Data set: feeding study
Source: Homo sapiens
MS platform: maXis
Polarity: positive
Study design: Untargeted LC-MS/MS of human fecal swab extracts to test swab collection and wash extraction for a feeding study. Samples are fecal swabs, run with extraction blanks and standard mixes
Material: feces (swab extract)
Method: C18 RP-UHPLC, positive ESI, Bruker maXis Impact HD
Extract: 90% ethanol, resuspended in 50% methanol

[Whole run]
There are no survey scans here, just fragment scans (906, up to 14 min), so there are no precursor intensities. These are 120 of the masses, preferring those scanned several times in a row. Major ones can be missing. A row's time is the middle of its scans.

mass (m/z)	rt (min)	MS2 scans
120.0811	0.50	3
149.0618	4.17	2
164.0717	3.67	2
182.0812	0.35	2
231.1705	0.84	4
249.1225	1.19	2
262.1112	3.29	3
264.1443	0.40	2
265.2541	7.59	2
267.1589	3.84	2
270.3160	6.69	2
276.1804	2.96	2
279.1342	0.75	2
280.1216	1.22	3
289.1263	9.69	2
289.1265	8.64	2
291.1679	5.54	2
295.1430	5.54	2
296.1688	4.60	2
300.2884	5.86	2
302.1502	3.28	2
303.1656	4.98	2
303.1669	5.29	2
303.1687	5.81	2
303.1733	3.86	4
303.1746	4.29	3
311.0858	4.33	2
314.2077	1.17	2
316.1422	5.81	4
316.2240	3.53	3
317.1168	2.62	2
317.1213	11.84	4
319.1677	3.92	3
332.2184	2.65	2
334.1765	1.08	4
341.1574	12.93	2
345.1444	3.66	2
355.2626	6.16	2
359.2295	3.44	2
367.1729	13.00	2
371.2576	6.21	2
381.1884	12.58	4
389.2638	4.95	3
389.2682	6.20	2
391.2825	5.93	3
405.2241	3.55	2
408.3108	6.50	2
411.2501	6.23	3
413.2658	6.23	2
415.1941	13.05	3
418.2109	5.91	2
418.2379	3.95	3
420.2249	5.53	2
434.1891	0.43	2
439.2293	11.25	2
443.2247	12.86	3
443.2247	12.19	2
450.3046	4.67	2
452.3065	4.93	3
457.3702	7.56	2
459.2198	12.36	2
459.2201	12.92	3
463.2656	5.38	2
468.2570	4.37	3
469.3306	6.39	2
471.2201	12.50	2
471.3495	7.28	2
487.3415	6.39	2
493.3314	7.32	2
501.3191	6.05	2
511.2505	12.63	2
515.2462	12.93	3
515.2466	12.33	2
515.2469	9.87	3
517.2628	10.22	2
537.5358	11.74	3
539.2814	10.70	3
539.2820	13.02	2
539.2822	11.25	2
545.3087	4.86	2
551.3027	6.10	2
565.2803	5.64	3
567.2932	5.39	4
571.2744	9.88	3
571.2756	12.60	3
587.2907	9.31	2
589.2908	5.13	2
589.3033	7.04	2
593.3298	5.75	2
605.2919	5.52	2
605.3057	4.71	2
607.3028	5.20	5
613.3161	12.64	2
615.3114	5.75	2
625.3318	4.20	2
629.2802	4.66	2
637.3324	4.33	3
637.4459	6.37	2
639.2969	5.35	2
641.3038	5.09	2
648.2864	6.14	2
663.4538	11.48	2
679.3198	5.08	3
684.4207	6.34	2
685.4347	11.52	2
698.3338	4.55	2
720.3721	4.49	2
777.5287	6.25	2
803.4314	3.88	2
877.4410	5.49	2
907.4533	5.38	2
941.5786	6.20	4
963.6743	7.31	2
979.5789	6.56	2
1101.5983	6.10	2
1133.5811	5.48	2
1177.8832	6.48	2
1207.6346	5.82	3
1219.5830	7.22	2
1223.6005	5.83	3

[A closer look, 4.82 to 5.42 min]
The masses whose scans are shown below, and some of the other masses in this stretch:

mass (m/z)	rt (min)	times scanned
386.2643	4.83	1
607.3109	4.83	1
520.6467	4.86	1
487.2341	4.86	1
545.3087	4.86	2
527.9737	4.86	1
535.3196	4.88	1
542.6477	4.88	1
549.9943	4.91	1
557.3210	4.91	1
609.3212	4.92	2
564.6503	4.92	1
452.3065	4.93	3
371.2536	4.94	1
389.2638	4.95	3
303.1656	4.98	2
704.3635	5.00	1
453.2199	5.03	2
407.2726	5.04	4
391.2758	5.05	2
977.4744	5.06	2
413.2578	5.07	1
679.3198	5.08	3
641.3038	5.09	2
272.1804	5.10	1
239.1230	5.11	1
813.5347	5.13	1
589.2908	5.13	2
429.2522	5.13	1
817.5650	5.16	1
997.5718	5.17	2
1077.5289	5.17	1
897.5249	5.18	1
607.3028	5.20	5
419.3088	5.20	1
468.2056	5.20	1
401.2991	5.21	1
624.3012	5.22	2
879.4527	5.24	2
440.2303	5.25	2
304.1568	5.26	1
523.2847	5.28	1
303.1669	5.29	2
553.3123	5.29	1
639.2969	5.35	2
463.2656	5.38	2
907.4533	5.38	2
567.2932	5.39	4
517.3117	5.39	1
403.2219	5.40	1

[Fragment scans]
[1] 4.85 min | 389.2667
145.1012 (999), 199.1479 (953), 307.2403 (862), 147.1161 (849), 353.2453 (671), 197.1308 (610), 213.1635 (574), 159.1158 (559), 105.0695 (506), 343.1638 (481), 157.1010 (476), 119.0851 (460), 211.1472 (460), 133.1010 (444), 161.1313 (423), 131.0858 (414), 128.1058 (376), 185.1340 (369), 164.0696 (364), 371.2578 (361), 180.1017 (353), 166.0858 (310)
Tentatively 3,12-Diketocholanic acid, CC(CCC(=O)O)C1CCC2C3CCC4CC(=O)CCC4(C)C3CC(=O)C12C (C24H36O4, [M+H]+). Confidence 0.64. Likely class: Steroids and steroid derivatives.
Possible structures for C24H36O4 [M+H]+ (probability): 3,12-Diketocholanic acid, CC(CCC(=O)O)C1CCC2C3CCC4CC(=O)CCC4(C)C3CC(=O)C12C (0.64); 7,12-Dioxo-5beta-cholan-24-oic acid, CC(CCC(=O)O)C1CCC2C3C(=O)CC4CCCCC4(C)C3CC(=O)C12C (0.03); other (0.33)
Peak formulas, by exact mass: 105.0695 C8H9+; 119.0851 C9H11+; 131.0858 C10H11+; 133.1010 C10H13+; 145.1012 C11H13+; 147.1161 C11H15+; 157.1010 C12H13+; 159.1158 C12H15+; 161.1313 C12H17+; 185.1340 C14H17+; 197.1308 C15H17+; 199.1479 C15H19+; 211.1472 C16H19+; 213.1635 C16H21+; 307.2403 C23H31+; 353.2453 C24H33O2+ (2 H2O lost); 371.2578 C24H35O3+ (H2O lost)

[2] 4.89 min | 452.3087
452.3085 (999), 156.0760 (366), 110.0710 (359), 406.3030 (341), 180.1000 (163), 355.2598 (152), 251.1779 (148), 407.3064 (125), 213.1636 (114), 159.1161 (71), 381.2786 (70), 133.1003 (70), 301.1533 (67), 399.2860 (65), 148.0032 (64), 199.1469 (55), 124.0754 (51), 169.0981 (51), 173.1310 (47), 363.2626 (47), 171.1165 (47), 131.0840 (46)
C24H42N3O5+; most likely C24H41N3O5 as [M+H]+. No structure assigned. A better scan would help confirm this. Confidence 0.72.
Possible structures for C24H41N3O5 [M+H]+ (probability): O=C(O)CCCCCCCCCCCCCCCCC(=O)NC(Cc1cnc[nH]1)C(=O)O (in silico) (0.13); other (0.87)
Peak formulas, by exact mass: 110.0710 C5H8N3+; 124.0754 C7H10NO+; 131.0840 C10H11+; 133.1003 C10H13+; 156.0760 C6H10N3O2+; 159.1161 C12H15+; 169.0981 C8H13N2O2+; 171.1165 C13H15+; 173.1310 C13H17+; 199.1469 C15H19+; 213.1636 C16H21+; 251.1779 C14H23N2O2+; 355.2598 C19H35N2O4+ (C5H7NO lost); 363.2626 C21H35N2O3+ (C3H7NO2 lost); 399.2860 C21H39N2O5+ (C3H3N lost); 406.3030 C23H40N3O3+ (CH2O2 lost); 452.3085 C24H42N3O5+ (precursor)

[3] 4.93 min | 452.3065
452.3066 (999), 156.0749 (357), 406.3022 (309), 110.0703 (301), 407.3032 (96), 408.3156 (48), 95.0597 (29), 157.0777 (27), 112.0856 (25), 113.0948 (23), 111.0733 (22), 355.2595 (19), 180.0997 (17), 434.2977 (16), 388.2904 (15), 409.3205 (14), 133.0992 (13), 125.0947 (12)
Neutral losses: CO2 to 408.3156, CH2O2 to 406.3022.

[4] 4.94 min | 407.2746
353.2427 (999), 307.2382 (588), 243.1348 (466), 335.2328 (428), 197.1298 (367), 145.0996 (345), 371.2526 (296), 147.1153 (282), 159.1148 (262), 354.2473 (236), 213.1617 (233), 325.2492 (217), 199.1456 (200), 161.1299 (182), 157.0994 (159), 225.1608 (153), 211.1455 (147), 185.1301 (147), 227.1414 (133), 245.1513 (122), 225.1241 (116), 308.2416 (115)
Tentative composition C24H39O5+. A better scan would help confirm this. Some main peaks are unassigned, so the spectrum may be mixed.

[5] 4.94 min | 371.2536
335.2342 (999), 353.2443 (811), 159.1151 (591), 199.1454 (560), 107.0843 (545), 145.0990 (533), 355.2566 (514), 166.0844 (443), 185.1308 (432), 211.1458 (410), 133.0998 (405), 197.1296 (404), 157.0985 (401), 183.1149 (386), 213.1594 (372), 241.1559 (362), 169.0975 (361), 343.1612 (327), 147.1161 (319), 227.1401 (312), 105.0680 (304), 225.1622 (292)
Elutes with scan 1, and together they fit one molecule, C24H36O4, as [M+H]+ there and [M+H-H2O]+ here. The ion is then C24H35O3+.

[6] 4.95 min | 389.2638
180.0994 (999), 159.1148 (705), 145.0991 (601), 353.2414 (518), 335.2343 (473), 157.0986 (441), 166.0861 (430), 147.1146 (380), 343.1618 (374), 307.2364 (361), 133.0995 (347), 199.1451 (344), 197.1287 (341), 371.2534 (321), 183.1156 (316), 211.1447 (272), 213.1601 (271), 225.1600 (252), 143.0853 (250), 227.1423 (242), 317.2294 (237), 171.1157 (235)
Tentative composition C24H37O4+. A better scan would help confirm this. Some main peaks are unassigned, so the spectrum may be mixed.

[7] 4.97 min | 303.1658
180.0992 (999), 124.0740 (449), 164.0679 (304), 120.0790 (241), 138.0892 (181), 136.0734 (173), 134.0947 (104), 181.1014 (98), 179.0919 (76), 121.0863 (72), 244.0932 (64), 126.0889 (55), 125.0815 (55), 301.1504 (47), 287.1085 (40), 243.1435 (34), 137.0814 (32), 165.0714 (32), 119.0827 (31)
Tentative composition C12H23N4O5+. Possibly formed in the source. Confidence 0.61.
Peak formulas, by exact mass: 121.0863 C5H13O3+; 125.0815 C5H9N4+; 138.0892 C3H12N3O3+; 164.0679 C4H10N3O4+; 179.0919 C7H15O5+; 180.0992 C5H14N3O4+; 244.0932 C9H14N3O5+ (C3H9N lost)

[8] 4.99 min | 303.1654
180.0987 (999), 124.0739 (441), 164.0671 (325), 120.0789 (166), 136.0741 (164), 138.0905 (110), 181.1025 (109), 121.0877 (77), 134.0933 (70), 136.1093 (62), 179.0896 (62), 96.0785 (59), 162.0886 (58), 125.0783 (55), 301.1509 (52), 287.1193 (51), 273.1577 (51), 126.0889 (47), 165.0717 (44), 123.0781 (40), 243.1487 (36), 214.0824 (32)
Tentative composition C12H23N4O5+. Possibly formed in the source. Confidence 0.60.
Peak formulas, by exact mass: 121.0877 C5H13O3+; 134.0933 C4H12N3O2+; 136.1093 C4H14N3O2+; 138.0905 C8H12NO+; 162.0886 C5H12N3O3+; 164.0671 C4H10N3O4+; 180.0987 C5H14N3O4+; 273.1577 C11H21N4O4+ (CH2O lost)

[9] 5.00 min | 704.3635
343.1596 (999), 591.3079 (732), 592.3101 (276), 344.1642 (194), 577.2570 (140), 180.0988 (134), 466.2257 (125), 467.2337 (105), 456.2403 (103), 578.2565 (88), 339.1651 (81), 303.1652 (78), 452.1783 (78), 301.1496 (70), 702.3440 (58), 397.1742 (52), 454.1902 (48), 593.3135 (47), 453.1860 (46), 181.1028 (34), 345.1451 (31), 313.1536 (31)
Candidate ion formulas, none certain: C37H54NO12+ 0.15.

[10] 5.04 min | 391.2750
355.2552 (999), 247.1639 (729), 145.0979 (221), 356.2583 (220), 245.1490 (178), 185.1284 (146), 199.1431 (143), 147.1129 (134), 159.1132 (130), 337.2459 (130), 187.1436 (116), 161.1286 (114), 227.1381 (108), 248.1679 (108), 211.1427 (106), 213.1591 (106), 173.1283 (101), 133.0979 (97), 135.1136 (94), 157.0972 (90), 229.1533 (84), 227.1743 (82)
Neutral losses: 2 H2O to 355.2552, 3 H2O to 337.2459.

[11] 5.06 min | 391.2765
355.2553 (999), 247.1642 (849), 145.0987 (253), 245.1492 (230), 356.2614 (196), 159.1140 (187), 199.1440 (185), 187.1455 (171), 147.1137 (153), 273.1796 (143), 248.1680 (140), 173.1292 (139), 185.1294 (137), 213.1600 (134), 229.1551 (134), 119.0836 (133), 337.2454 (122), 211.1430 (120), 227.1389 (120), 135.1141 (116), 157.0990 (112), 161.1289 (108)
Neutral losses: 2 H2O to 355.2553, 3 H2O to 337.2454.

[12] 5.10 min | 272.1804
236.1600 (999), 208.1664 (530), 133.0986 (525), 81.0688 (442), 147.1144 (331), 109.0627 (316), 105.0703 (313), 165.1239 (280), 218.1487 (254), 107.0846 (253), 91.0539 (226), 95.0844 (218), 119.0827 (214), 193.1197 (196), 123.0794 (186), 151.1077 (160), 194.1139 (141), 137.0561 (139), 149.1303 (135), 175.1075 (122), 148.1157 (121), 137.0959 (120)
Neutral losses: 2 H2O to 236.1600, 3 H2O to 218.1487, CH2O2 + H2O to 208.1664.

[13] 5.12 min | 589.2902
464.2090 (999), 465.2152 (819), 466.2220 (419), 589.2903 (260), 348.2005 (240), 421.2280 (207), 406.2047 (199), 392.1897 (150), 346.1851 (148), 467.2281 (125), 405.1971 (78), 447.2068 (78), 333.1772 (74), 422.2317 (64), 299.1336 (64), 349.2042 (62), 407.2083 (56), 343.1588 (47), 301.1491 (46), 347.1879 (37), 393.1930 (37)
Candidate ion formulas, none certain: C34H41N2O7+ 0.19.

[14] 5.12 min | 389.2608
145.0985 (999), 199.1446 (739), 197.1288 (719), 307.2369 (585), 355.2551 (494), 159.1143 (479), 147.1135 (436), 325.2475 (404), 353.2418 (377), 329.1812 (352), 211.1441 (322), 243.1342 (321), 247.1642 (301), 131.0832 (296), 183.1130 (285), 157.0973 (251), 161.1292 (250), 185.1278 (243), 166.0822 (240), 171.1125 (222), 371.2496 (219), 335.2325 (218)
Neutral losses: H2O to 371.2496, 2 H2O to 353.2418, 3 H2O to 335.2325, CH2O2 + H2O to 325.2475. Candidate ion formulas, none certain: C19H37N2O6+ 0.12.

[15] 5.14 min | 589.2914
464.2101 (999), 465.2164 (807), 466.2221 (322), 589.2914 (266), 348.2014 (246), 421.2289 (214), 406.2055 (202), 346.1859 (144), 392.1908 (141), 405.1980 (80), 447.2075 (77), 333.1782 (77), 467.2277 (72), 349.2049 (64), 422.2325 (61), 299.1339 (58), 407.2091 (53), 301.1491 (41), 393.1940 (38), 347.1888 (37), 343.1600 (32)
Candidate ion formulas, none certain: C34H41N2O7+ 0.19.

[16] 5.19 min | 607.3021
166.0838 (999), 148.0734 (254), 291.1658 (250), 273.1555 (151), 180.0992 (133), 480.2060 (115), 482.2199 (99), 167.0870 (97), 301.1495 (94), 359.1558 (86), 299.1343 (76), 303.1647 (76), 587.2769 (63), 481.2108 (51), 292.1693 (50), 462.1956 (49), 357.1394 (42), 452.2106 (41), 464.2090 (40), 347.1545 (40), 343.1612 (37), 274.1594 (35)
Candidate ion formulas, none certain: C34H43N2O8+ 0.17.

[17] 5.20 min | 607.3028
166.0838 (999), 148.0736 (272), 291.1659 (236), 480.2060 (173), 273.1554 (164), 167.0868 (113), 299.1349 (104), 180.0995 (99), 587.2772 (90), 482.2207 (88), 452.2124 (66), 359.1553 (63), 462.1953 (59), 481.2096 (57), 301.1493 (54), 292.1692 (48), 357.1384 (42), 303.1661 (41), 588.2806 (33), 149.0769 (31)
Candidate ion formulas, none certain: C34H43N2O8+ 0.12.

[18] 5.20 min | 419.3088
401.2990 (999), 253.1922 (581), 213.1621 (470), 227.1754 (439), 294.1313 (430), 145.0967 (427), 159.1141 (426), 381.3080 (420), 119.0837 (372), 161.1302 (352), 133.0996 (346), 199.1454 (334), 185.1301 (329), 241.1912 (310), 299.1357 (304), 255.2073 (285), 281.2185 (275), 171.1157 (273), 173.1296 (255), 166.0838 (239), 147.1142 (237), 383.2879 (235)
Neutral losses: H2O to 401.2990, 2 H2O to 383.2879.

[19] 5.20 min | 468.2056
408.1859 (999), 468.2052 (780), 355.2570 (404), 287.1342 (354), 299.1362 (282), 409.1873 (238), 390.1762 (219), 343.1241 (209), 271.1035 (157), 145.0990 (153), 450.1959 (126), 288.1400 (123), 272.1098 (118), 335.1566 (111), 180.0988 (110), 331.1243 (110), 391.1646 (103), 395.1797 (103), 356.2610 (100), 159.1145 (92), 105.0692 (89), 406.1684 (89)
Neutral losses: H2O to 450.1959, C2H4O2 to 408.1859.

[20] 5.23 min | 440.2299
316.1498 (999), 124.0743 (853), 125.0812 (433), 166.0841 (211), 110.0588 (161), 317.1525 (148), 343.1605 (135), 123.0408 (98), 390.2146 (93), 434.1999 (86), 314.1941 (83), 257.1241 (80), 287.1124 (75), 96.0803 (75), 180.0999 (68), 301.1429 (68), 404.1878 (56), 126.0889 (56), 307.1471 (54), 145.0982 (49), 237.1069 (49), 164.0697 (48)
Unassigned.

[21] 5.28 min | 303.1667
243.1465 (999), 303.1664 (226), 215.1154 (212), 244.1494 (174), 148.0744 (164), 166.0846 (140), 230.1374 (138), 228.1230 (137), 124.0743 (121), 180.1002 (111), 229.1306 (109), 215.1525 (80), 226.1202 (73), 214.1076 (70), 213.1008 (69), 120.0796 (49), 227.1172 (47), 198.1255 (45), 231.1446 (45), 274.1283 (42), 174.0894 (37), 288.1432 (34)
Tentative composition C17H23N2O3+. A better scan would help confirm this. Some main peaks are unassigned, so the spectrum may be mixed.

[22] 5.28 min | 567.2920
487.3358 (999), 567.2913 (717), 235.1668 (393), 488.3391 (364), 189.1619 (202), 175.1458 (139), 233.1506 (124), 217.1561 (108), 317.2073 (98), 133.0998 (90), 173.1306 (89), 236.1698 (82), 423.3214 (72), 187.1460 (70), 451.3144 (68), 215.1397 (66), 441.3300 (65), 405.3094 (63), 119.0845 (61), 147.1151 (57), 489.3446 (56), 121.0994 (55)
Tentative composition C28H48NaO8S+. A better scan would help confirm this. Confidence 0.73.
Peak formulas, by exact mass: 215.1397 C13H20NaO+; 217.1561 C13H22NaO+; 233.1506 C13H22NaO2+; 317.2073 C18H30NaO3+; 423.3214 C27H44NaO2+; 441.3300 C27H46NaO3+; 487.3358 C28H48NaO5+ (SO3 lost); 567.2913 C28H48NaO8S+ (precursor)

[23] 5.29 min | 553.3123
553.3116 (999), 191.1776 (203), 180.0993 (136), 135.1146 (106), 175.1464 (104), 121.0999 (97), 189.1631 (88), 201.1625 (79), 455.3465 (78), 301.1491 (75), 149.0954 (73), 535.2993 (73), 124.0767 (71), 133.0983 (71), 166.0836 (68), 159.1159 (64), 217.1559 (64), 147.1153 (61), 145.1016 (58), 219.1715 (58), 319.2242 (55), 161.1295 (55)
Neutral losses: H2O to 535.2993. Candidate ion formulas, none certain: C28H45N2O9+ 0.26.

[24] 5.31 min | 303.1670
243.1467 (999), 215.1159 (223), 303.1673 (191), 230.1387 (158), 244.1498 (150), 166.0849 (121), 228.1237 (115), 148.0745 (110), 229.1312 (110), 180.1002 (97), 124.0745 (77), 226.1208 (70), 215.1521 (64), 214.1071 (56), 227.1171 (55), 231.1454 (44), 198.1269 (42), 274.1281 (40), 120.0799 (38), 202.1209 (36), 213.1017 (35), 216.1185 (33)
Tentatively CCC1=C(C)C(=O)NC1=Cc1[nH]c(C)c(CCC(=O)O)c1C or a related isomer (C17H22N2O3, [M+H]+). Confidence 0.51. Likely class: Tetrapyrroles and derivatives.
Possible structures for C17H22N2O3 [M+H]+ (probability): CCC1=C(C)C(=O)NC1=Cc1[nH]c(C)c(CCC(=O)O)c1C (0.29); CCC1=C(CC)C(=Cc2[nH]cc(CCC(=O)O)c2C)NC1=O (0.05); CCC1=C(C)C(=O)NC1=Cc1cc(C)c(CCCC(=O)O)[nH]1 (0.04); other (0.62)
Peak formulas, by exact mass: 124.0745 C7H10NO+; 148.0745 C9H10NO+; 166.0849 C9H12NO2+; 180.1002 C10H14NO2+; 198.1269 C14H16N+; 215.1159 C13H15N2O+ (C4H8O2 lost); 226.1208 C15H16NO+ (C2H7NO2 lost); 227.1171 C14H15N2O+ (C3H8O2 lost); 229.1312 C14H17N2O+ (C3H6O2 lost); 243.1467 C15H19N2O+ (C2H4O2 lost); 303.1673 C17H23N2O3+ (precursor)

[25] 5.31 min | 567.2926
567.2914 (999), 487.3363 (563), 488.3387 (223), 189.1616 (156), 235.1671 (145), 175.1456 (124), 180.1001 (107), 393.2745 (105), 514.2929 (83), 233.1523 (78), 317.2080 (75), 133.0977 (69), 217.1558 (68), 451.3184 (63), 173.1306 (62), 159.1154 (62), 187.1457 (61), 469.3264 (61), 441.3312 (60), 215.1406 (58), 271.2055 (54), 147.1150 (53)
Tentative composition C28H48NaO8S+. A better scan would help confirm this. Confidence 0.73.
Peak formulas, by exact mass: 215.1406 C13H20NaO+; 217.1558 C13H22NaO+; 441.3312 C27H46NaO3+; 451.3184 C25H48NaO3S+; 469.3264 C28H46NaO4+ (H2O4S lost); 487.3363 C28H48NaO5+ (SO3 lost); 567.2914 C28H48NaO8S+ (precursor)

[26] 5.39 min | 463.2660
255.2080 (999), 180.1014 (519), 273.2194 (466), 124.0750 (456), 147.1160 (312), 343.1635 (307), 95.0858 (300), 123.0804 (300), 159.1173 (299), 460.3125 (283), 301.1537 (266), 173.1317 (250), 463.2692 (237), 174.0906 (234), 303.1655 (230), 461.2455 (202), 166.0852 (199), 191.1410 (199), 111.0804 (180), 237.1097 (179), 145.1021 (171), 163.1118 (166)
Tentative composition C26H39O7+. A better scan would help confirm this. Confidence 0.90.
Peak formulas, by exact mass: 95.0858 C7H11+; 111.0804 C7H11O+; 145.1021 C11H13+; 147.1160 C11H15+; 159.1173 C12H15+; 163.1118 C11H15O+; 173.1317 C13H17+; 237.1097 C13H17O4+; 273.2194 C19H29O+; 463.2692 C26H39O7+ (precursor)

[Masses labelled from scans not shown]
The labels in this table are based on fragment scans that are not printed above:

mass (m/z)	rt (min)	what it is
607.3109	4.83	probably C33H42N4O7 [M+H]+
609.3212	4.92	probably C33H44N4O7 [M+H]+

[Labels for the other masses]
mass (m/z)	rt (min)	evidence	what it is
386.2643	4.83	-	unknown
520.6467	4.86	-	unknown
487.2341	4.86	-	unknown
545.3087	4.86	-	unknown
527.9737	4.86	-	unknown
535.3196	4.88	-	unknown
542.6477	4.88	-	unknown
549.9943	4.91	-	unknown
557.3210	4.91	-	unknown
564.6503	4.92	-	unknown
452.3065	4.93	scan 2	probably C24H41N3O5 [M+H]+
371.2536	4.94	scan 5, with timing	probably [M+H-H2O]+ of the molecule that gives 389.2638 (tentatively 3,12-Diketocholanic acid)
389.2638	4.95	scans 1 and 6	tentatively 3,12-Diketocholanic acid, C24H36O4 [M+H]+
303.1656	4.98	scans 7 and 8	tentatively C12H23N4O5+
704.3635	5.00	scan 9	unknown
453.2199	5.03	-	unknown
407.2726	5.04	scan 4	tentatively C24H39O5+ (the spectrum may be mixed)
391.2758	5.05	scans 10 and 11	unknown
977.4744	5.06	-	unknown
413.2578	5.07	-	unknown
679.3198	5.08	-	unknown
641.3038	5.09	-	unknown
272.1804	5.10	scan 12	unknown
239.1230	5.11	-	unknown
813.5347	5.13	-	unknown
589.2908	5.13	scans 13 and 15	unknown
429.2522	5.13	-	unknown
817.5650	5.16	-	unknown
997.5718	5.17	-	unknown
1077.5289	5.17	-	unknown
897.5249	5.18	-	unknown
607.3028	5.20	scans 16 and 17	unknown
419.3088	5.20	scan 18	unknown
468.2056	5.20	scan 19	unknown
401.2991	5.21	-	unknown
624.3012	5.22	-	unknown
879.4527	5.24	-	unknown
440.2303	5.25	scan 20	unknown
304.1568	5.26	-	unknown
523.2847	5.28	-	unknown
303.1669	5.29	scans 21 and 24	tentatively CCC1=C(C)C(=O)NC1=Cc1[nH]c(C)c(CCC(=O)O)c1C or an isomer, C17H22N2O3 [M+H]+
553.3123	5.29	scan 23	unknown
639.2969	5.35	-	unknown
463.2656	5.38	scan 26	tentatively C26H39O7+
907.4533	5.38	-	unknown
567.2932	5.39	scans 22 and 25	tentatively C28H48NaO8S+
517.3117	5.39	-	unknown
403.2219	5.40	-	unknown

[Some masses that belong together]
- At 4.95 min, 2 masses probably come from one molecule, tentatively 3,12-Diketocholanic acid (C24H36O4): 389.2638 [M+H]+ and 371.2536 [M+H-H2O]+.